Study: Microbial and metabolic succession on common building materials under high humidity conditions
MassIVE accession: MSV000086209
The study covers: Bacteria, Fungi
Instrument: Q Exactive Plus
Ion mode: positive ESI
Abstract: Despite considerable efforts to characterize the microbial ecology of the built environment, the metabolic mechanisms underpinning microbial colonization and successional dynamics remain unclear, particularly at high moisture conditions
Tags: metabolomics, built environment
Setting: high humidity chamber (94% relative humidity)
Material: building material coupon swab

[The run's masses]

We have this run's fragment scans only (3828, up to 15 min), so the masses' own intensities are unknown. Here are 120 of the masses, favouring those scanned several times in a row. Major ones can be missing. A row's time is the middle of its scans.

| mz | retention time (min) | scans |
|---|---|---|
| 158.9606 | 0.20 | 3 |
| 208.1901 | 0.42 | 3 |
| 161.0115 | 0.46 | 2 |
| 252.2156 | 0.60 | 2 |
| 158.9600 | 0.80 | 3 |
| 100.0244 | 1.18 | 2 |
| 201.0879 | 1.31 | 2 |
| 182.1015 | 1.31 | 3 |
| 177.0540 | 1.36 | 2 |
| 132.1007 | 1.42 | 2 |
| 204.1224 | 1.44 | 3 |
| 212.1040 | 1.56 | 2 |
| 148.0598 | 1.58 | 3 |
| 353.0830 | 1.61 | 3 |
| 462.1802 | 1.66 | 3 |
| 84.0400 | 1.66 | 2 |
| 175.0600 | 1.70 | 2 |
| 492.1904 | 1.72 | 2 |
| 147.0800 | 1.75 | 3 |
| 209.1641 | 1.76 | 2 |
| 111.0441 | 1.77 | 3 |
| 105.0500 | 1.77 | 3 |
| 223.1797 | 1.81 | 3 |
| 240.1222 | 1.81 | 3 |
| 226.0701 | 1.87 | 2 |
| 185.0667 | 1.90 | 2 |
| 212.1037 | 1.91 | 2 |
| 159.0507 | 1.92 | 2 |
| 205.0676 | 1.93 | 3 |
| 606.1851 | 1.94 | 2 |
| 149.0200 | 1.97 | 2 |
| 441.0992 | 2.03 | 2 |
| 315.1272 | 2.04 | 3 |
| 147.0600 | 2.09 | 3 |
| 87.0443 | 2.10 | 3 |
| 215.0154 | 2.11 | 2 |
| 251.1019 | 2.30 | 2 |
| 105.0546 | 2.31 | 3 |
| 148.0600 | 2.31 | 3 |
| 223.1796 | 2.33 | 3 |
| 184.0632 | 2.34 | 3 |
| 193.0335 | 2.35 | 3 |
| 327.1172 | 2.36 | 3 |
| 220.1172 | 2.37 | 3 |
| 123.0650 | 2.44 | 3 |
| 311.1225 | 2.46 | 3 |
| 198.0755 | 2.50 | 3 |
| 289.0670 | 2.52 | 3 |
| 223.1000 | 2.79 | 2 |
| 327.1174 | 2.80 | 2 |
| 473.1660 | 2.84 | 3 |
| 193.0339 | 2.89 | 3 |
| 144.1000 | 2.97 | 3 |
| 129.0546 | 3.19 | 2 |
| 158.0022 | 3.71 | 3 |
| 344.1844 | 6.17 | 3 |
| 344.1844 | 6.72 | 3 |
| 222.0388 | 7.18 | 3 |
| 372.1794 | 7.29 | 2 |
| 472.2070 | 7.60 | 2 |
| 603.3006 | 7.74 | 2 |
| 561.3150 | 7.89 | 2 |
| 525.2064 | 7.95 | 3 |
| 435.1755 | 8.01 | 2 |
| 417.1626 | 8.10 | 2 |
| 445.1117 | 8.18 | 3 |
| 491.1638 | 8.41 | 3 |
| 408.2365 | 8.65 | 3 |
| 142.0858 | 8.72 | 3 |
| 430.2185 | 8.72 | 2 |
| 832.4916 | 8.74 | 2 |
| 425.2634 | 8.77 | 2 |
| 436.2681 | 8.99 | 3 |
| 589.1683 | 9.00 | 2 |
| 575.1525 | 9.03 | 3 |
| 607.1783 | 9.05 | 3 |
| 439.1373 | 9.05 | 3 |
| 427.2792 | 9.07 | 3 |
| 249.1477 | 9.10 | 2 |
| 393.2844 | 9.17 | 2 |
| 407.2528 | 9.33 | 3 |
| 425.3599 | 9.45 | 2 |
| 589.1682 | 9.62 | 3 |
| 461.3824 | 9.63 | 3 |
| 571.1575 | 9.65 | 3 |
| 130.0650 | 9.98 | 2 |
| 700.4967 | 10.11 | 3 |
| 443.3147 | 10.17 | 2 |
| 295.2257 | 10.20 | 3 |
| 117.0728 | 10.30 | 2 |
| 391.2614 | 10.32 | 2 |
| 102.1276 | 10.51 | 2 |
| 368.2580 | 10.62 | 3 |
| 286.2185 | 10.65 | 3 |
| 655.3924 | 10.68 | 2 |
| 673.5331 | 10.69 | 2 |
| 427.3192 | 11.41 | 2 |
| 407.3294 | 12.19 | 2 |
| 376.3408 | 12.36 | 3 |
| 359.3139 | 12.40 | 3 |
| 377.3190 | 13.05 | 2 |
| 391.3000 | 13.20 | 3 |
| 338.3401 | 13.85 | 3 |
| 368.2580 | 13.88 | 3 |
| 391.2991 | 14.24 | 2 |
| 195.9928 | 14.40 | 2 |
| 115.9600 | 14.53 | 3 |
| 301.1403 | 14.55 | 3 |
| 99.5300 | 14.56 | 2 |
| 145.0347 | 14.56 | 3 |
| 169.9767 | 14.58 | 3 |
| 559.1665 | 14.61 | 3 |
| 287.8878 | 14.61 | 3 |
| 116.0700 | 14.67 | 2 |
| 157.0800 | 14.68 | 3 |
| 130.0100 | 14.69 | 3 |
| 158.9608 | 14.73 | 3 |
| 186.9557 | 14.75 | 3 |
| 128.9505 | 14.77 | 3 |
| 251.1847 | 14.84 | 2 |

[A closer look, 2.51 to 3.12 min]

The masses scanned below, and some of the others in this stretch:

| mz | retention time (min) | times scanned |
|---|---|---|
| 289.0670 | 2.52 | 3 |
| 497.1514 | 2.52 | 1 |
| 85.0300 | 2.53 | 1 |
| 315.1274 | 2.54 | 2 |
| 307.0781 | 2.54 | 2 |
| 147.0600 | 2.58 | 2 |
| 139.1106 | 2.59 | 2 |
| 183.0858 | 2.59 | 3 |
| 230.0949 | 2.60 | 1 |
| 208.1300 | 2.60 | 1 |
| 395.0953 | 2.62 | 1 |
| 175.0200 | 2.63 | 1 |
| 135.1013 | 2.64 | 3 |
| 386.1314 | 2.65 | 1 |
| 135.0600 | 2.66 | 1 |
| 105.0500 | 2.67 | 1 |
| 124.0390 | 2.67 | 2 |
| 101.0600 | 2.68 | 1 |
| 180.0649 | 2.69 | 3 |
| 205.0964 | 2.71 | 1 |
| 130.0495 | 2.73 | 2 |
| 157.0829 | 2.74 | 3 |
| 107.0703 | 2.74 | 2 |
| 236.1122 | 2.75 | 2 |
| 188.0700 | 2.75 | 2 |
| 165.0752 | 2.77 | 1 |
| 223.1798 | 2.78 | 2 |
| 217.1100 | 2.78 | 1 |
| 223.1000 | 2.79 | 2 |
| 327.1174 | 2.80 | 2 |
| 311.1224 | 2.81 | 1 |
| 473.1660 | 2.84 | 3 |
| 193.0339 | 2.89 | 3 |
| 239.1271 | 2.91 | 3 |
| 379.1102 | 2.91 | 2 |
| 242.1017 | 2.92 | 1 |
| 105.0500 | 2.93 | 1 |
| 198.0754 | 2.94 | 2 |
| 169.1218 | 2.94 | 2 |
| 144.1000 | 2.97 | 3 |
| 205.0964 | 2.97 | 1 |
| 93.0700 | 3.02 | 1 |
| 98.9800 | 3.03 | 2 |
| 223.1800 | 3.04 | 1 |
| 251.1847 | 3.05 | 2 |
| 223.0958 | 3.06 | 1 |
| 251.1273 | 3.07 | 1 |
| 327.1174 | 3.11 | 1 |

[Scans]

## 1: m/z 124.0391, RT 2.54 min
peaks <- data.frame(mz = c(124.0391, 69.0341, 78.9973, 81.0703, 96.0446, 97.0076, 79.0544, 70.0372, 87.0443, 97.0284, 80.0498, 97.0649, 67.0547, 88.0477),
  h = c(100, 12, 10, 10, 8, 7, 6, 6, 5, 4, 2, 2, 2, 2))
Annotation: Ion formula probably C6H6NO2+. The call may need more than this one scan.

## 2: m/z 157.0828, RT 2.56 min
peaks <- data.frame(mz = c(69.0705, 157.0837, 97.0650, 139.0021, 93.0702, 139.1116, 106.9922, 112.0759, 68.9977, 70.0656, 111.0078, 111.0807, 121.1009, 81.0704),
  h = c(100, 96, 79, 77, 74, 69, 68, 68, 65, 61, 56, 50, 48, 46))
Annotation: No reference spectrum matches. No confident formula. Fragments with one fitting formula: 112.0759 C6H10NO+.

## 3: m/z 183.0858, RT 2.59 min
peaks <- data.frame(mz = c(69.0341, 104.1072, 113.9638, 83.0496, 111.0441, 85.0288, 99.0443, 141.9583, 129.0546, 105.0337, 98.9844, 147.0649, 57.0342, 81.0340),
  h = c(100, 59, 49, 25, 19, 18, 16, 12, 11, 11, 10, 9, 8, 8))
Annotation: [M+H]+ of C6H14O6; a weak lead is Mannitol, OCC(O)C(O)C(O)C(O)CO or something close to it.
Assigned peaks:
147.0649: C6H11O4+ (2 H2O lost)
129.0546: C6H9O3+ (3 H2O lost)
111.0441: C6H7O2+
99.0443: C5H7O2+
85.0288: C4H5O2+
83.0496: C5H7O+
81.0340: C5H5O+
69.0341: C4H5O+
57.0342: C3H5O+

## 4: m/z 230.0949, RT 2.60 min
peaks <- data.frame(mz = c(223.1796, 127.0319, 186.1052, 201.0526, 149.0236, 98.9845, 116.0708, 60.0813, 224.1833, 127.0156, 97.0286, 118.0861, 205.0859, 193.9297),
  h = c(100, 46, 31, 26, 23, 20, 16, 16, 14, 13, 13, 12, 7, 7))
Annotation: Ion formula C9H16N3O2S+; adduct and structure open. This scan alone may not settle the call. Some main peaks are unassigned, so the spectrum may be mixed.

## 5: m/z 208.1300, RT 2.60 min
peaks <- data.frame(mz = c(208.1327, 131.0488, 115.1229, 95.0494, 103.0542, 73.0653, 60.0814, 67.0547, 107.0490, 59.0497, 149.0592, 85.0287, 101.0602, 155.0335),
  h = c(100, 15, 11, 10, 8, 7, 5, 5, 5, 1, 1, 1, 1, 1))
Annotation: Ion formula C12H18NO2+; adduct and structure open.
Assigned peaks:
208.1327: C12H18NO2+ precursor
149.0592: C9H9O2+ (C3H9N lost)
131.0488: C9H7O+
107.0490: C7H7O+
103.0542: C8H7+
101.0602: C5H9O2+
95.0494: C6H7O+
85.0287: C4H5O2+
73.0653: C4H9O+
67.0547: C5H7+
60.0814: C3H10N+
59.0497: C3H7O+

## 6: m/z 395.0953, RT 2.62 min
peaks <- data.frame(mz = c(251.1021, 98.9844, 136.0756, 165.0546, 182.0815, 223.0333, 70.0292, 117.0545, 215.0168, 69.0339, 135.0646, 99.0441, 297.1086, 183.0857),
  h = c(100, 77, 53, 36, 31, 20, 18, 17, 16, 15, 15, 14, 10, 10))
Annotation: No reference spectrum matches. Tentative formulas, best first: C12H20N4O9P+ 0.25. Fragments with one fitting formula: 136.0756 C8H10NO+, 117.0545 C5H9O3+, 99.0441 C5H7O2+, 70.0292 C3H4NO+, 69.0339 C4H5O+. Possible markers: 136.0756 (tyrosine immonium).

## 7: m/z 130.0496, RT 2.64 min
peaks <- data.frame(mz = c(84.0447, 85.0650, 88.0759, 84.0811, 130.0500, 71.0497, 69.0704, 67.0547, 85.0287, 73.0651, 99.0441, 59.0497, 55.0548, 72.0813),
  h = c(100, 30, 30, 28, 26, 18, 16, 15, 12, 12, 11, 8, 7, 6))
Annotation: Ion C5H8NO3+, likely [M+H]+ of C5H7NO3; structure open.

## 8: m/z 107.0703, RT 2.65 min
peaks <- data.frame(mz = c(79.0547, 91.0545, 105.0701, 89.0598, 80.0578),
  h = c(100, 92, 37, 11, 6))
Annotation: Ion formula C4H11O3+; adduct and structure open. Some main peaks are unassigned, so the spectrum may be mixed.

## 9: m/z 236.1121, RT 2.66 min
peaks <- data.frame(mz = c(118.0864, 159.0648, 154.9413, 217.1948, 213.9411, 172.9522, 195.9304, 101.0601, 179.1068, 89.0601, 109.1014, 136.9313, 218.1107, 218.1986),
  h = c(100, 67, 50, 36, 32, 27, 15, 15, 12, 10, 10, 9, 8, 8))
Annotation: Ion formula C9H18NO6+; adduct and structure open.
Assigned peaks:
159.0648: C7H11O4+ (C2H7NO2 lost)
109.1014: C8H13+
101.0601: C5H9O2+
89.0601: C4H9O2+

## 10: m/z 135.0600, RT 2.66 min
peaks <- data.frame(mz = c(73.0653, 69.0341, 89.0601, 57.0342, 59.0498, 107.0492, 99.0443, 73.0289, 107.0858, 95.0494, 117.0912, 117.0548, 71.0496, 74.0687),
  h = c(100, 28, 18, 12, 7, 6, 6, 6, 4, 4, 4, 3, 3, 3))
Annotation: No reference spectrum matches. No confident formula. Fragments with one fitting formula: 73.0653 C4H9O+, 59.0498 C3H7O+, 57.0342 C3H5O+.

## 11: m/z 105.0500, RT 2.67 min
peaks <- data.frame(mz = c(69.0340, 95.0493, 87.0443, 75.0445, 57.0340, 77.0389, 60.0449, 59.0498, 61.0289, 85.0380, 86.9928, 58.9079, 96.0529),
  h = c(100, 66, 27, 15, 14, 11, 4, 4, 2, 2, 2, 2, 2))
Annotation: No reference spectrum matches. No confident formula.

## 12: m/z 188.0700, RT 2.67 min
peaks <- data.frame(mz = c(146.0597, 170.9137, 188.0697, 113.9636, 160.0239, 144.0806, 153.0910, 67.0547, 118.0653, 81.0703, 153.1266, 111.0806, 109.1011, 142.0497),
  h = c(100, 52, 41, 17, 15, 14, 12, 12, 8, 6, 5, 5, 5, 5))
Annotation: Ion formula C11H10NO2+; adduct and structure open.
Assigned peaks:
188.0697: C11H10NO2+ precursor
146.0597: C9H8NO+ (C2H2O lost)
144.0806: C10H10N+ (CO2 lost)
118.0653: C8H8N+ (C3H2O2 lost)
67.0547: C5H7+

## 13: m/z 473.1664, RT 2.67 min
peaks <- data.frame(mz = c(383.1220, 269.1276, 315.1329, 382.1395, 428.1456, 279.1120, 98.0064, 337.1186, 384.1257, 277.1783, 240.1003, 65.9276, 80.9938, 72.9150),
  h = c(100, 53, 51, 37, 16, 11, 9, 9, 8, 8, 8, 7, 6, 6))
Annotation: Ion formula probably C22H25N4O8+. This scan alone may not settle the call.
Assigned peaks:
428.1456: C21H22N3O7+ (CH3NO lost)
383.1220: C20H19N2O6+ (C2H6N2O2 lost)
382.1395: C20H20N3O5+ (C2H5NO3 lost)
337.1186: C19H17N2O4+
315.1329: C17H19N2O4+
279.1120: C17H15N2O2+
269.1276: C16H17N2O2+
Chance of each structure for C22H24N4O8 [M+H]+:
NC(=O)C(O)C1NC(=O)C(N)Cc2ccc(O)c(c2)Oc2cccc(c2)CC(C(=O)O)NC1=O 0.19
NC(=O)C(O)C1N=C(O)C(N)Cc2ccc(O)c(c2)Oc2ccc(cc2)CC(C(=O)O)N=C1O 0.08
other 0.73

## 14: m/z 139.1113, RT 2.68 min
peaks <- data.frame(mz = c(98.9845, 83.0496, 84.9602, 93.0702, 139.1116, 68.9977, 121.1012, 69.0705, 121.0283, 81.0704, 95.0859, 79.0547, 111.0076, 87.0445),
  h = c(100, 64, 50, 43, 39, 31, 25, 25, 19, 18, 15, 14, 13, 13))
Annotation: Ion C9H15O+, likely [M+H]+ of C9H14O; structure open.
Assigned peaks:
139.1116: C9H15O+ precursor
121.1012: C9H13+ (H2O lost)
95.0859: C7H11+ (C2H4O lost)
93.0702: C7H9+ (C2H6O lost)
83.0496: C5H7O+ (C4H8 lost)
81.0704: C6H9+ (C3H6O lost)
79.0547: C6H7+ (C3H8O lost)
69.0705: C5H9+ (C4H6O lost)
Chance of each structure for C9H14O [M+H]+:
Isophorone, CC1=CC(=O)CC(C)(C)C1 0.04
7-methylocta-1,6-dien-3-one, C=CC(=O)CCC=C(C)C 0.04
Trans,cis-2,6-Nonadienal, CCC=CCCC=CC=O 0.03
other 0.89

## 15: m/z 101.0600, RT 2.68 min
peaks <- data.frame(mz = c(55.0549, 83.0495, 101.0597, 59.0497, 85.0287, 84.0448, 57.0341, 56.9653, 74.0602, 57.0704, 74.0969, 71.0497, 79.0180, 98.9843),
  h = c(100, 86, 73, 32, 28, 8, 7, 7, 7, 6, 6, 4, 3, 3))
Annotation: Ion C5H9O2+, likely [M+H]+ of C5H8O2; structure open.
Assigned peaks:
101.0597: C5H9O2+ precursor
85.0287: C4H5O2+ (CH4 lost)
83.0495: C5H7O+ (H2O lost)
59.0497: C3H7O+ (C2H2O lost)
57.0704: C4H9+ (CO2 lost)
57.0341: C3H5O+ (C2H4O lost)
55.0549: C4H7+ (CH2O2 lost)
Chance of each structure for C5H8O2 [M+H]+:
Acetylacetone, CC(=O)CC(C)=O 0.35
4-Oxopentanal, CC(=O)CCC=O 0.10
Glutaraldehyde, O=CCCCC=O 0.09
other 0.46

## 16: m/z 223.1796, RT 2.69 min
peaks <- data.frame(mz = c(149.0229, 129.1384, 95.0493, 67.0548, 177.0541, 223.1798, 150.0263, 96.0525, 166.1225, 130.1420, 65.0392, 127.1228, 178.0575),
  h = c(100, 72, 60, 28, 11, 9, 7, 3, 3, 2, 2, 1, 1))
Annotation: Ion C13H23N2O+, likely [M+H]+ of C13H22N2O; structure open.
Assigned peaks:
223.1798: C13H23N2O+ precursor
129.1384: C7H17N2+ (C6H6O lost)
95.0493: C6H7O+
67.0548: C5H7+
Chance of each structure for C13H22N2O [M+H]+:
Nigragillin, CC=CC=CC(=O)N1CC(C)N(C)CC1C 0.28
1-(2,4,6-trimethylpiperazin-1-yl)hexa-2,4-dien-1-one, CC=CC=CC(=O)N1C(C)CN(C)CC1C 0.10
other 0.62

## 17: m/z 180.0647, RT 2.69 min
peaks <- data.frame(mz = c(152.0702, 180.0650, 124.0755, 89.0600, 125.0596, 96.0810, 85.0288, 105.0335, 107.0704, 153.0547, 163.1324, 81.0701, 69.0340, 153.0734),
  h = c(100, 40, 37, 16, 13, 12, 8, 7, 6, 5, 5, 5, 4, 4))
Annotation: Ion formula C9H10NO3+; adduct and structure open.
Assigned peaks:
180.0650: C9H10NO3+ precursor
153.0547: C8H9O3+ (HCN lost)
152.0702: C8H10NO2+ (CO lost)
125.0596: C7H9O2+ (C2HNO lost)
124.0755: C7H10NO+ (C2O2 lost)
105.0335: C7H5O+ (C2H5NO2 lost)
96.0810: C6H10N+ (C3O3 lost)
85.0288: C4H5O2+ (C5H5NO lost)
81.0701: C6H9+ (C3HNO3 lost)
69.0340: C4H5O+

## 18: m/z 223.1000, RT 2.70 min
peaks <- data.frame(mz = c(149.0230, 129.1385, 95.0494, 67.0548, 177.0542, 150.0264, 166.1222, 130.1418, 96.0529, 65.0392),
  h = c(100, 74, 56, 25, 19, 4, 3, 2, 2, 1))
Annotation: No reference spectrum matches. No confident formula. Fragments with one fitting formula: 67.0548 C5H7+.

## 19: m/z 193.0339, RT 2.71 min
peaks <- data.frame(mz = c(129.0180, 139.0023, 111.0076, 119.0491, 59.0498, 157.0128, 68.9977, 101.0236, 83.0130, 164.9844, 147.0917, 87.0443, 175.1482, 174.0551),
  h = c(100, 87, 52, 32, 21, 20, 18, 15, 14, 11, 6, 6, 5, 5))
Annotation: Ion C6H9O7+, likely [M+H]+ of C6H8O7; structure open. Class: Carboxylic acids and derivatives.
Assigned peaks:
157.0128: C6H5O5+ (2 H2O lost)
129.0180: C5H5O4+ (CH2O2 + H2O lost)
111.0076: C5H3O3+
101.0236: C4H5O3+ (C2H4O4 lost)
87.0443: C4H7O2+
83.0130: C4H3O2+
68.9977: C3HO2+
59.0498: C3H7O+
Chance of each structure for C6H8O7 [M+H]+:
Citric acid, O=C(O)CC(O)(CC(=O)O)C(=O)O 0.43
2,3,4,5-tetrahydroxy-6-oxohex-2-enoic acid, O=CC(O)C(O)C(O)=C(O)C(=O)O 0.17
2-[(3R)-3,5,5-trihydroxy-2-oxooxolan-3-yl]acetic acid, O=C(O)CC1(O)CC(O)(O)OC1=O 0.05
3,5,6-trihydroxy-4-oxooxane-2-carboxylic acid, O=C1C(O)C(O)OC(C(=O)O)C1O 0.05
other 0.30

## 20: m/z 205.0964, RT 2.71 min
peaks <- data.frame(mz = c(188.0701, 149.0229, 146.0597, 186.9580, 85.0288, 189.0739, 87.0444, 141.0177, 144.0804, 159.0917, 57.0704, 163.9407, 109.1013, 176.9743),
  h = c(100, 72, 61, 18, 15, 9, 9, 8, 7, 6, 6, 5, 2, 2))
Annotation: [M+H]+ of C11H12N2O2; best candidate, uncertain: Tryptophan, NC(Cc1c[nH]c2ccccc12)C(=O)O.
Assigned peaks:
188.0701: C11H10NO2+ (NH3 lost)
159.0917: C10H11N2+ (CH2O2 lost)
146.0597: C9H8NO+ (C2H5NO lost)
144.0804: C10H10N+ (CH3NO2 lost)
87.0444: C4H7O2+
85.0288: C4H5O2+
57.0704: C4H9+
Chance of each structure for C11H12N2O2 [M+H]+:
Tryptophan, NC(Cc1c[nH]c2ccccc12)C(=O)O 0.57
2-(1H-indol-3-ylmethylamino)acetic acid, O=C(O)CNCc1c[nH]c2ccccc12 0.09
other 0.34

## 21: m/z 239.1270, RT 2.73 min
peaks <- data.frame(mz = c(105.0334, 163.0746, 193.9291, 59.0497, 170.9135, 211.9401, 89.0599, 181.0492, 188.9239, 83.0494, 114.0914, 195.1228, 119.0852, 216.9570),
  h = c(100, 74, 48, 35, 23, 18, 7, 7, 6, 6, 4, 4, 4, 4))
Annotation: Ion C13H19O4+, likely [M+H]+ of C13H18O4; structure open.
Assigned peaks:
181.0492: C9H9O4+ (C4H10 lost)
163.0746: C10H11O2+ (C3H8O2 lost)
119.0852: C9H11+
105.0334: C7H5O+
89.0599: C4H9O2+
83.0494: C5H7O+
59.0497: C3H7O+
Chance of each structure for C13H18O4 [M+H]+:
2-[2-(2-methoxyethoxy)ethoxy]-1-phenylethanone, COCCOCCOCC(=O)c1ccccc1 0.14
1-(2-hydroxypropoxy)propan-2-yl benzoate, CC(O)COCC(C)OC(=O)c1ccccc1 0.09
other 0.77

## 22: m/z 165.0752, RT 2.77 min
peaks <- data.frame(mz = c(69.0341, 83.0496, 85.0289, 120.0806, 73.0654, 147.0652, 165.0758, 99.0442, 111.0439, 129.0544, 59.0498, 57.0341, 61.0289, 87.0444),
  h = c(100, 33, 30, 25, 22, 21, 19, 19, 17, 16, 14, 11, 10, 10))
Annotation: Formula C6H14O6, ion [M+H-H2O]+. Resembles Mannitol (C(O)C(O)C(O)C(O)C(O)CO) but not peak for peak; possibly an isomer. Compound class: Organic oxygen compounds / Organooxygen compounds.
Assigned peaks:
165.0758: C6H13O5+ precursor
147.0652: C6H11O4+ (H2O lost)
129.0544: C6H9O3+ (2 H2O lost)
111.0439: C6H7O2+ (3 H2O lost)
99.0442: C5H7O2+
87.0444: C4H7O2+ (C2H6O3 lost)
85.0289: C4H5O2+
83.0496: C5H7O+
69.0341: C4H5O+
61.0289: C2H5O2+
57.0341: C3H5O+

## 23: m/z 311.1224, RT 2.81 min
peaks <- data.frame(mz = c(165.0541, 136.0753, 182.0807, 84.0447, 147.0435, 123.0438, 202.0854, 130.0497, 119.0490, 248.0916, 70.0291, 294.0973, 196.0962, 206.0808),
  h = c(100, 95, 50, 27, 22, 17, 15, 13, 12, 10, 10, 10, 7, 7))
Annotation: C14H18N2O6, seen as [M+H]+. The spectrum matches Glutamyltyrosine, NC(CCC(O)=NC(Cc1ccc(O)cc1)C(=O)O)C(=O)O (MSI level 2). Belongs to Organic acids and derivatives / Carboxylic acids and derivatives.
Assigned peaks:
294.0973: C14H16NO6+ (NH3 lost)
248.0916: C13H14NO4+ (CH5NO2 lost)
202.0854: C12H12NO2+
182.0807: C9H12NO3+
165.0541: C9H9O3+ from *C(Cc1ccc(O)cc1)C(=O)O
147.0435: C9H7O2+
136.0753: C8H10NO+ tyrosine immonium
130.0497: C5H8NO3+
123.0438: C7H7O2+
119.0490: C8H7O+
84.0447: C4H6NO+

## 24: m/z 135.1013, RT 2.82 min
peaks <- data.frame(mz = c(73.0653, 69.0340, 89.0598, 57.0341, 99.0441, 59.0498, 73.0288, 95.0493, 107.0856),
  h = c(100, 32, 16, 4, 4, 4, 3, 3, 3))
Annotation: Ion formula C6H15O3+; adduct and structure open. Class: Organooxygen compounds.
Assigned peaks:
89.0598: C4H9O2+ (C2H6O lost)
73.0653: C4H9O+ (C2H6O2 lost)
69.0340: C4H5O+
57.0341: C3H5O+

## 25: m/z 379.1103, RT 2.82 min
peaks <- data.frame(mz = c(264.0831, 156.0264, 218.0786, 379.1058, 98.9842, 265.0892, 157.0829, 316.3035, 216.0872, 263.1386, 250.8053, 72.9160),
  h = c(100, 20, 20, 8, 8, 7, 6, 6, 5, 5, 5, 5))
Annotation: Ion formula C15H20N2NaO8+; adduct and structure open. Another ion of the same compound would help confirm this.
Assigned peaks:
264.0831: C11H15NNaO5+
218.0786: C10H13NNaO3+
216.0872: C9H14NO5+
157.0829: C6H14NaO3+
156.0264: C4H7NNaO4+

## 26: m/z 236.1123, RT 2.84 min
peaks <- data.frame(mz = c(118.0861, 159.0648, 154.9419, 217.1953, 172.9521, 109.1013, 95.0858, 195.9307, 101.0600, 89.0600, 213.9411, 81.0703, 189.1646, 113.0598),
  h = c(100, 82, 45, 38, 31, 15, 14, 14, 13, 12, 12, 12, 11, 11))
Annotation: Ion formula C9H18NO6+; adduct and structure open.
Assigned peaks:
159.0648: C7H11O4+ (C2H7NO2 lost)
113.0598: C6H9O2+
109.1013: C8H13+
101.0600: C5H9O2+
95.0858: C7H11+
89.0600: C4H9O2+
81.0703: C6H9+

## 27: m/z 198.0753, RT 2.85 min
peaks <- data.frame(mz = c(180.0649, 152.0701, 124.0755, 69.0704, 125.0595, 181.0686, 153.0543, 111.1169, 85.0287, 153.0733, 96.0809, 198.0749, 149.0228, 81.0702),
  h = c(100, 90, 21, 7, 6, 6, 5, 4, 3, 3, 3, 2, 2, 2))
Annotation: Ion C9H12NO4+, likely [M+H]+ of C9H11NO4; structure open.
Assigned peaks:
198.0749: C9H12NO4+ precursor
180.0649: C9H10NO3+ (H2O lost)
153.0543: C8H9O3+ (CH3NO lost)
152.0701: C8H10NO2+ (CH2O2 lost)
125.0595: C7H9O2+ (C2H3NO2 lost)
124.0755: C7H10NO+ (C2H2O3 lost)
69.0704: C5H9+

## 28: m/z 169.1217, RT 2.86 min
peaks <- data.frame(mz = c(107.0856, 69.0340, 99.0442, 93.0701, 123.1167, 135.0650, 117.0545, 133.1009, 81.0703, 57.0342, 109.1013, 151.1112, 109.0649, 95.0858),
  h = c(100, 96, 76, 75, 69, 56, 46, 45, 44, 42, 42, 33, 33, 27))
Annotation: Ion C10H17O2+, likely [M+H]+ of C10H16O2; structure open.
Assigned peaks:
151.1112: C10H15O+ (H2O lost)
133.1009: C10H13+ (2 H2O lost)
123.1167: C9H15+ (CH2O2 lost)
109.1013: C8H13+ (C2H4O2 lost)
109.0649: C7H9O+ (C3H8O lost)
107.0856: C8H11+ (C2H6O2 lost)
99.0442: C5H7O2+ (C5H10 lost)
95.0858: C7H11+ (C3H6O2 lost)
93.0701: C7H9+ (C3H8O2 lost)
81.0703: C6H9+ (C4H8O2 lost)
69.0340: C4H5O+
57.0342: C3H5O+

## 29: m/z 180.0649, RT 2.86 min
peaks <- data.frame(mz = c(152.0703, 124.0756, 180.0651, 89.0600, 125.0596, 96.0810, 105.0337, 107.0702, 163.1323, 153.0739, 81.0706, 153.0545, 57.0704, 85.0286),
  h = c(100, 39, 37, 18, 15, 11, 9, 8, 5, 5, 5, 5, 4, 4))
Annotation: Ion formula C9H10NO3+; adduct and structure open.
Assigned peaks:
180.0651: C9H10NO3+ precursor
153.0545: C8H9O3+ (HCN lost)
152.0703: C8H10NO2+ (CO lost)
125.0596: C7H9O2+ (C2HNO lost)
124.0756: C7H10NO+ (C2O2 lost)
105.0337: C7H5O+ (C2H5NO2 lost)
96.0810: C6H10N+ (C3O3 lost)
81.0706: C6H9+ (C3HNO3 lost)

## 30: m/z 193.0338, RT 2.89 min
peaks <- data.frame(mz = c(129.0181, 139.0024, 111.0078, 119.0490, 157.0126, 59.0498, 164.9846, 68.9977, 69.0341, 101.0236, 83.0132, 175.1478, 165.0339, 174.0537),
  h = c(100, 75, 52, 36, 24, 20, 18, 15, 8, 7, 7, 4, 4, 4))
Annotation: Ion C6H9O7+, likely [M+H]+ of C6H8O7; structure open. Class: Carboxylic acids and derivatives.
Assigned peaks:
157.0126: C6H5O5+ (2 H2O lost)
129.0181: C5H5O4+ (CH2O2 + H2O lost)
111.0078: C5H3O3+
101.0236: C4H5O3+ (C2H4O4 lost)
83.0132: C4H3O2+
69.0341: C4H5O+
68.9977: C3HO2+
59.0498: C3H7O+
Chance of each structure for C6H8O7 [M+H]+:
Citric acid, O=C(O)CC(O)(CC(=O)O)C(=O)O 0.43
2,3,4,5-tetrahydroxy-6-oxohex-2-enoic acid, O=CC(O)C(O)C(O)=C(O)C(=O)O 0.17
2-[(3R)-3,5,5-trihydroxy-2-oxooxolan-3-yl]acetic acid, O=C(O)CC1(O)CC(O)(O)OC1=O 0.05
3,5,6-trihydroxy-4-oxooxane-2-carboxylic acid, O=C1C(O)C(O)OC(C(=O)O)C1O 0.05
other 0.30

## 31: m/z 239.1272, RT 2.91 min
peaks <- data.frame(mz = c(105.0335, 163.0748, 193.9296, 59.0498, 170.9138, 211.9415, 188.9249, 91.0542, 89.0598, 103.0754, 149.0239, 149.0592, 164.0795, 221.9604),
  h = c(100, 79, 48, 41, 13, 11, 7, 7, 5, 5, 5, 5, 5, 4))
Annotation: Ion C13H19O4+, likely [M+H]+ of C13H18O4; structure open.
Assigned peaks:
163.0748: C10H11O2+ (C3H8O2 lost)
149.0592: C9H9O2+ (C4H10O2 lost)
105.0335: C7H5O+
103.0754: C5H11O2+
91.0542: C7H7+
89.0598: C4H9O2+
59.0498: C3H7O+
Chance of each structure for C13H18O4 [M+H]+:
2-[2-(2-methoxyethoxy)ethoxy]-1-phenylethanone, COCCOCCOCC(=O)c1ccccc1 0.14
1-(2-hydroxypropoxy)propan-2-yl benzoate, CC(O)COCC(C)OC(=O)c1ccccc1 0.09
other 0.77

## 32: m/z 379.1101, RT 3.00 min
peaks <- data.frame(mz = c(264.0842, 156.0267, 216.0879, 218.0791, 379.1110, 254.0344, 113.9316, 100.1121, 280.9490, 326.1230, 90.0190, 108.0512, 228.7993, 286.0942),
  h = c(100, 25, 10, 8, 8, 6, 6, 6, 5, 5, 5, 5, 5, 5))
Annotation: Ion C15H20N2NaO8+, likely [M+Na]+ of C15H20N2O8; structure open. Another ion of the same compound would help confirm this.
Assigned peaks:
379.1110: C15H20N2NaO8+ precursor
326.1230: C15H20NO7+ (NNaO lost)
264.0842: C11H15NNaO5+
218.0791: C10H13NNaO3+
216.0879: C10H13N2NaO2+•
156.0267: C4H7NNaO4+
100.1121: C6H14N+
90.0190: C2H4NO3+

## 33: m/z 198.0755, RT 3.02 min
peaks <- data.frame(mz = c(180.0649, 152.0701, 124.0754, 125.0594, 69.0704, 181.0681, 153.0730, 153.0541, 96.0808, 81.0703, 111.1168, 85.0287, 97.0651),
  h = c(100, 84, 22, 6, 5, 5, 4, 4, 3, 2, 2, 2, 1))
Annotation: Ion C9H12NO4+, likely [M+H]+ of C9H11NO4; structure open.
Assigned peaks:
180.0649: C9H10NO3+ (H2O lost)
152.0701: C8H10NO2+ (CH2O2 lost)
125.0594: C7H9O2+ (C2H3NO2 lost)
124.0754: C7H10NO+ (C2H2O3 lost)
69.0704: C5H9+

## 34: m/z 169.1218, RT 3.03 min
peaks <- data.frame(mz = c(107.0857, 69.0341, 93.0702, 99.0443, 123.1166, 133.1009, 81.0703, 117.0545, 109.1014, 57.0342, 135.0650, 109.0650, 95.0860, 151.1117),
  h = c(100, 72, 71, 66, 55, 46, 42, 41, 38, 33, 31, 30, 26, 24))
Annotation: Ion formula C10H17O2+; adduct and structure open.
Assigned peaks:
151.1117: C10H15O+ (H2O lost)
133.1009: C10H13+ (2 H2O lost)
123.1166: C9H15+ (CH2O2 lost)
109.1014: C8H13+ (C2H4O2 lost)
109.0650: C7H9O+ (C3H8O lost)
107.0857: C8H11+ (C2H6O2 lost)
99.0443: C5H7O2+ (C5H10 lost)
95.0860: C7H11+ (C3H6O2 lost)
93.0702: C7H9+ (C3H8O2 lost)
81.0703: C6H9+ (C4H8O2 lost)
69.0341: C4H5O+
57.0342: C3H5O+

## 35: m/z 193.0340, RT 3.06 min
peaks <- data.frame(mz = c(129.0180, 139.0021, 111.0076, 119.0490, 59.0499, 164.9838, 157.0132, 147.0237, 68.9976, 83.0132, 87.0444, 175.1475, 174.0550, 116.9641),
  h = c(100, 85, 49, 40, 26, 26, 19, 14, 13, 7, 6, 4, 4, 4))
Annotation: Level 3: C6H8O7 | [M+H]+ | Citric acid or isomer | O=C(O)CC(O)(CC(=O)O)C(=O)O. Compound class: Organic acids and derivatives > Carboxylic acids and derivatives.
Assigned peaks:
157.0132: C6H5O5+ (2 H2O lost)
129.0180: C5H5O4+ (CH2O2 + H2O lost)
111.0076: C5H3O3+
68.9976: C3HO2+

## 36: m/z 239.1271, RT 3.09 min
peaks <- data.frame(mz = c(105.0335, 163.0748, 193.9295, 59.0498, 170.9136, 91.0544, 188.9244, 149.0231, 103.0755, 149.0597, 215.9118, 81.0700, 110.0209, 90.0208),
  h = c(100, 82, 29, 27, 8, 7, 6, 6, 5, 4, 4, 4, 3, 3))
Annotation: Ion C13H19O4+, likely [M+H]+ of C13H18O4; structure open.
Assigned peaks:
163.0748: C10H11O2+ (C3H8O2 lost)
149.0597: C9H9O2+ (C4H10O2 lost)
105.0335: C7H5O+
103.0755: C5H11O2+
91.0544: C7H7+
59.0498: C3H7O+
Chance of each structure for C13H18O4 [M+H]+:
2-[2-(2-methoxyethoxy)ethoxy]-1-phenylethanone, COCCOCCOCC(=O)c1ccccc1 0.14
1-(2-hydroxypropoxy)propan-2-yl benzoate, CC(O)COCC(C)OC(=O)c1ccccc1 0.09
other 0.77

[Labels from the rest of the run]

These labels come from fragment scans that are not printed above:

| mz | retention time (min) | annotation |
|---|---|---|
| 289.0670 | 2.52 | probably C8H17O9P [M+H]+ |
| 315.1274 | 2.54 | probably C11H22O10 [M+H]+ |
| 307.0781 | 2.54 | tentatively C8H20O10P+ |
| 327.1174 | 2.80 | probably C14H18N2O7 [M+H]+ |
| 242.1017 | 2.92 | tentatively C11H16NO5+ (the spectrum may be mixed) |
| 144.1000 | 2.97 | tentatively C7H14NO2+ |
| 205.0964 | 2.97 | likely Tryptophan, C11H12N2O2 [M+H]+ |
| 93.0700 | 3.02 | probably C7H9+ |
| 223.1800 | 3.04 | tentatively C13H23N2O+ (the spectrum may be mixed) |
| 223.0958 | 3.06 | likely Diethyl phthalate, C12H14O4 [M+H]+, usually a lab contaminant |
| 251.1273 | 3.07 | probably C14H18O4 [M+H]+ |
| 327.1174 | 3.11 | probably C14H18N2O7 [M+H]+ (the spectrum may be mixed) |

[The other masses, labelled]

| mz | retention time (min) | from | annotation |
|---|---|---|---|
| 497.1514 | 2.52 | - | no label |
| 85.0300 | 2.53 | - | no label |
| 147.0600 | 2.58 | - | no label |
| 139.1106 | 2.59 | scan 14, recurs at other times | probably C9H14O [M+H]+ (perhaps background, or a peak's tail) |
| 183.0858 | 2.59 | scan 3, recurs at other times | tentatively Mannitol or an isomer, C6H14O6 [M+H]+ (perhaps background, or a peak's tail) |
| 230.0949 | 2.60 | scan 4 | probably C9H16N3O2S+ (the spectrum may be mixed) |
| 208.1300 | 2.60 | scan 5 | C12H18NO2+ |
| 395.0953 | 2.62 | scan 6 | no label |
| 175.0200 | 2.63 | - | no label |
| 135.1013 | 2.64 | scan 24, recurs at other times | C6H15O3+ (perhaps background, or a peak's tail) |
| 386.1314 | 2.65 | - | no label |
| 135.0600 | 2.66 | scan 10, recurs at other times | no label (perhaps background, or a peak's tail) |
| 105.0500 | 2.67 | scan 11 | no label |
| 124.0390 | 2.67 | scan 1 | tentatively C6H6NO2+ |
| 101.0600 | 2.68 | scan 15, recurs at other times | probably C5H8O2 [M+H]+ (perhaps background, or a peak's tail) |
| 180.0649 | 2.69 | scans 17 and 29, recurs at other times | C9H10NO3+ (perhaps background, or a peak's tail) |
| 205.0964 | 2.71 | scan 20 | tentatively Tryptophan, C11H12N2O2 [M+H]+ |
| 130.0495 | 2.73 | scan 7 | probably C5H7NO3 [M+H]+ |
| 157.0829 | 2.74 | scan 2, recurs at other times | no label (perhaps background, or a peak's tail) |
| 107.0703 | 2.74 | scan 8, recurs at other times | probably C4H11O3+ (the spectrum may be mixed) (perhaps background, or a peak's tail) |
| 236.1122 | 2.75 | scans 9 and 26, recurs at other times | C9H18NO6+ (perhaps background, or a peak's tail) |
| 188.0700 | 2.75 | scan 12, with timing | probably [M+H-NH3]+ of the molecule that gives 205.0964 (tentatively Tryptophan) |
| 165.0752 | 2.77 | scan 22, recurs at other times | tentatively Mannitol or an isomer, C6H14O6 [M+H-H2O]+ (perhaps background, or a peak's tail) |
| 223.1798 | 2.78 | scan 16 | probably C13H22N2O [M+H]+ |
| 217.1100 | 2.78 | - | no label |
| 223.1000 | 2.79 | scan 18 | no label |
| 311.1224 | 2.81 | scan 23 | putatively Glutamyltyrosine, C14H18N2O6 [M+H]+ |
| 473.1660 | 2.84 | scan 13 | tentatively C22H25N4O8+ |
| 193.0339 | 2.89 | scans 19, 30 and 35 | tentatively Citric acid or an isomer, C6H8O7 [M+H]+ |
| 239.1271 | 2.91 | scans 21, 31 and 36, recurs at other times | probably C13H18O4 [M+H]+ (perhaps background, or a peak's tail) |
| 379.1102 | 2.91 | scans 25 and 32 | probably C15H20N2O8 [M+Na]+ |
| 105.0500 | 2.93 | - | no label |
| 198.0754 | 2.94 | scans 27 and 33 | probably C9H11NO4 [M+H]+ |
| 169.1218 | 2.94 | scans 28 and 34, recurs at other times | probably C10H16O2 [M+H]+ (perhaps background, or a peak's tail) |
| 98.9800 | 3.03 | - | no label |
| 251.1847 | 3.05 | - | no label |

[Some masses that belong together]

- At 2.71 min, 2 masses probably come from one molecule, tentatively Tryptophan (C11H12N2O2): 205.0964 [M+H]+ and 188.0700 [M+H-NH3]+.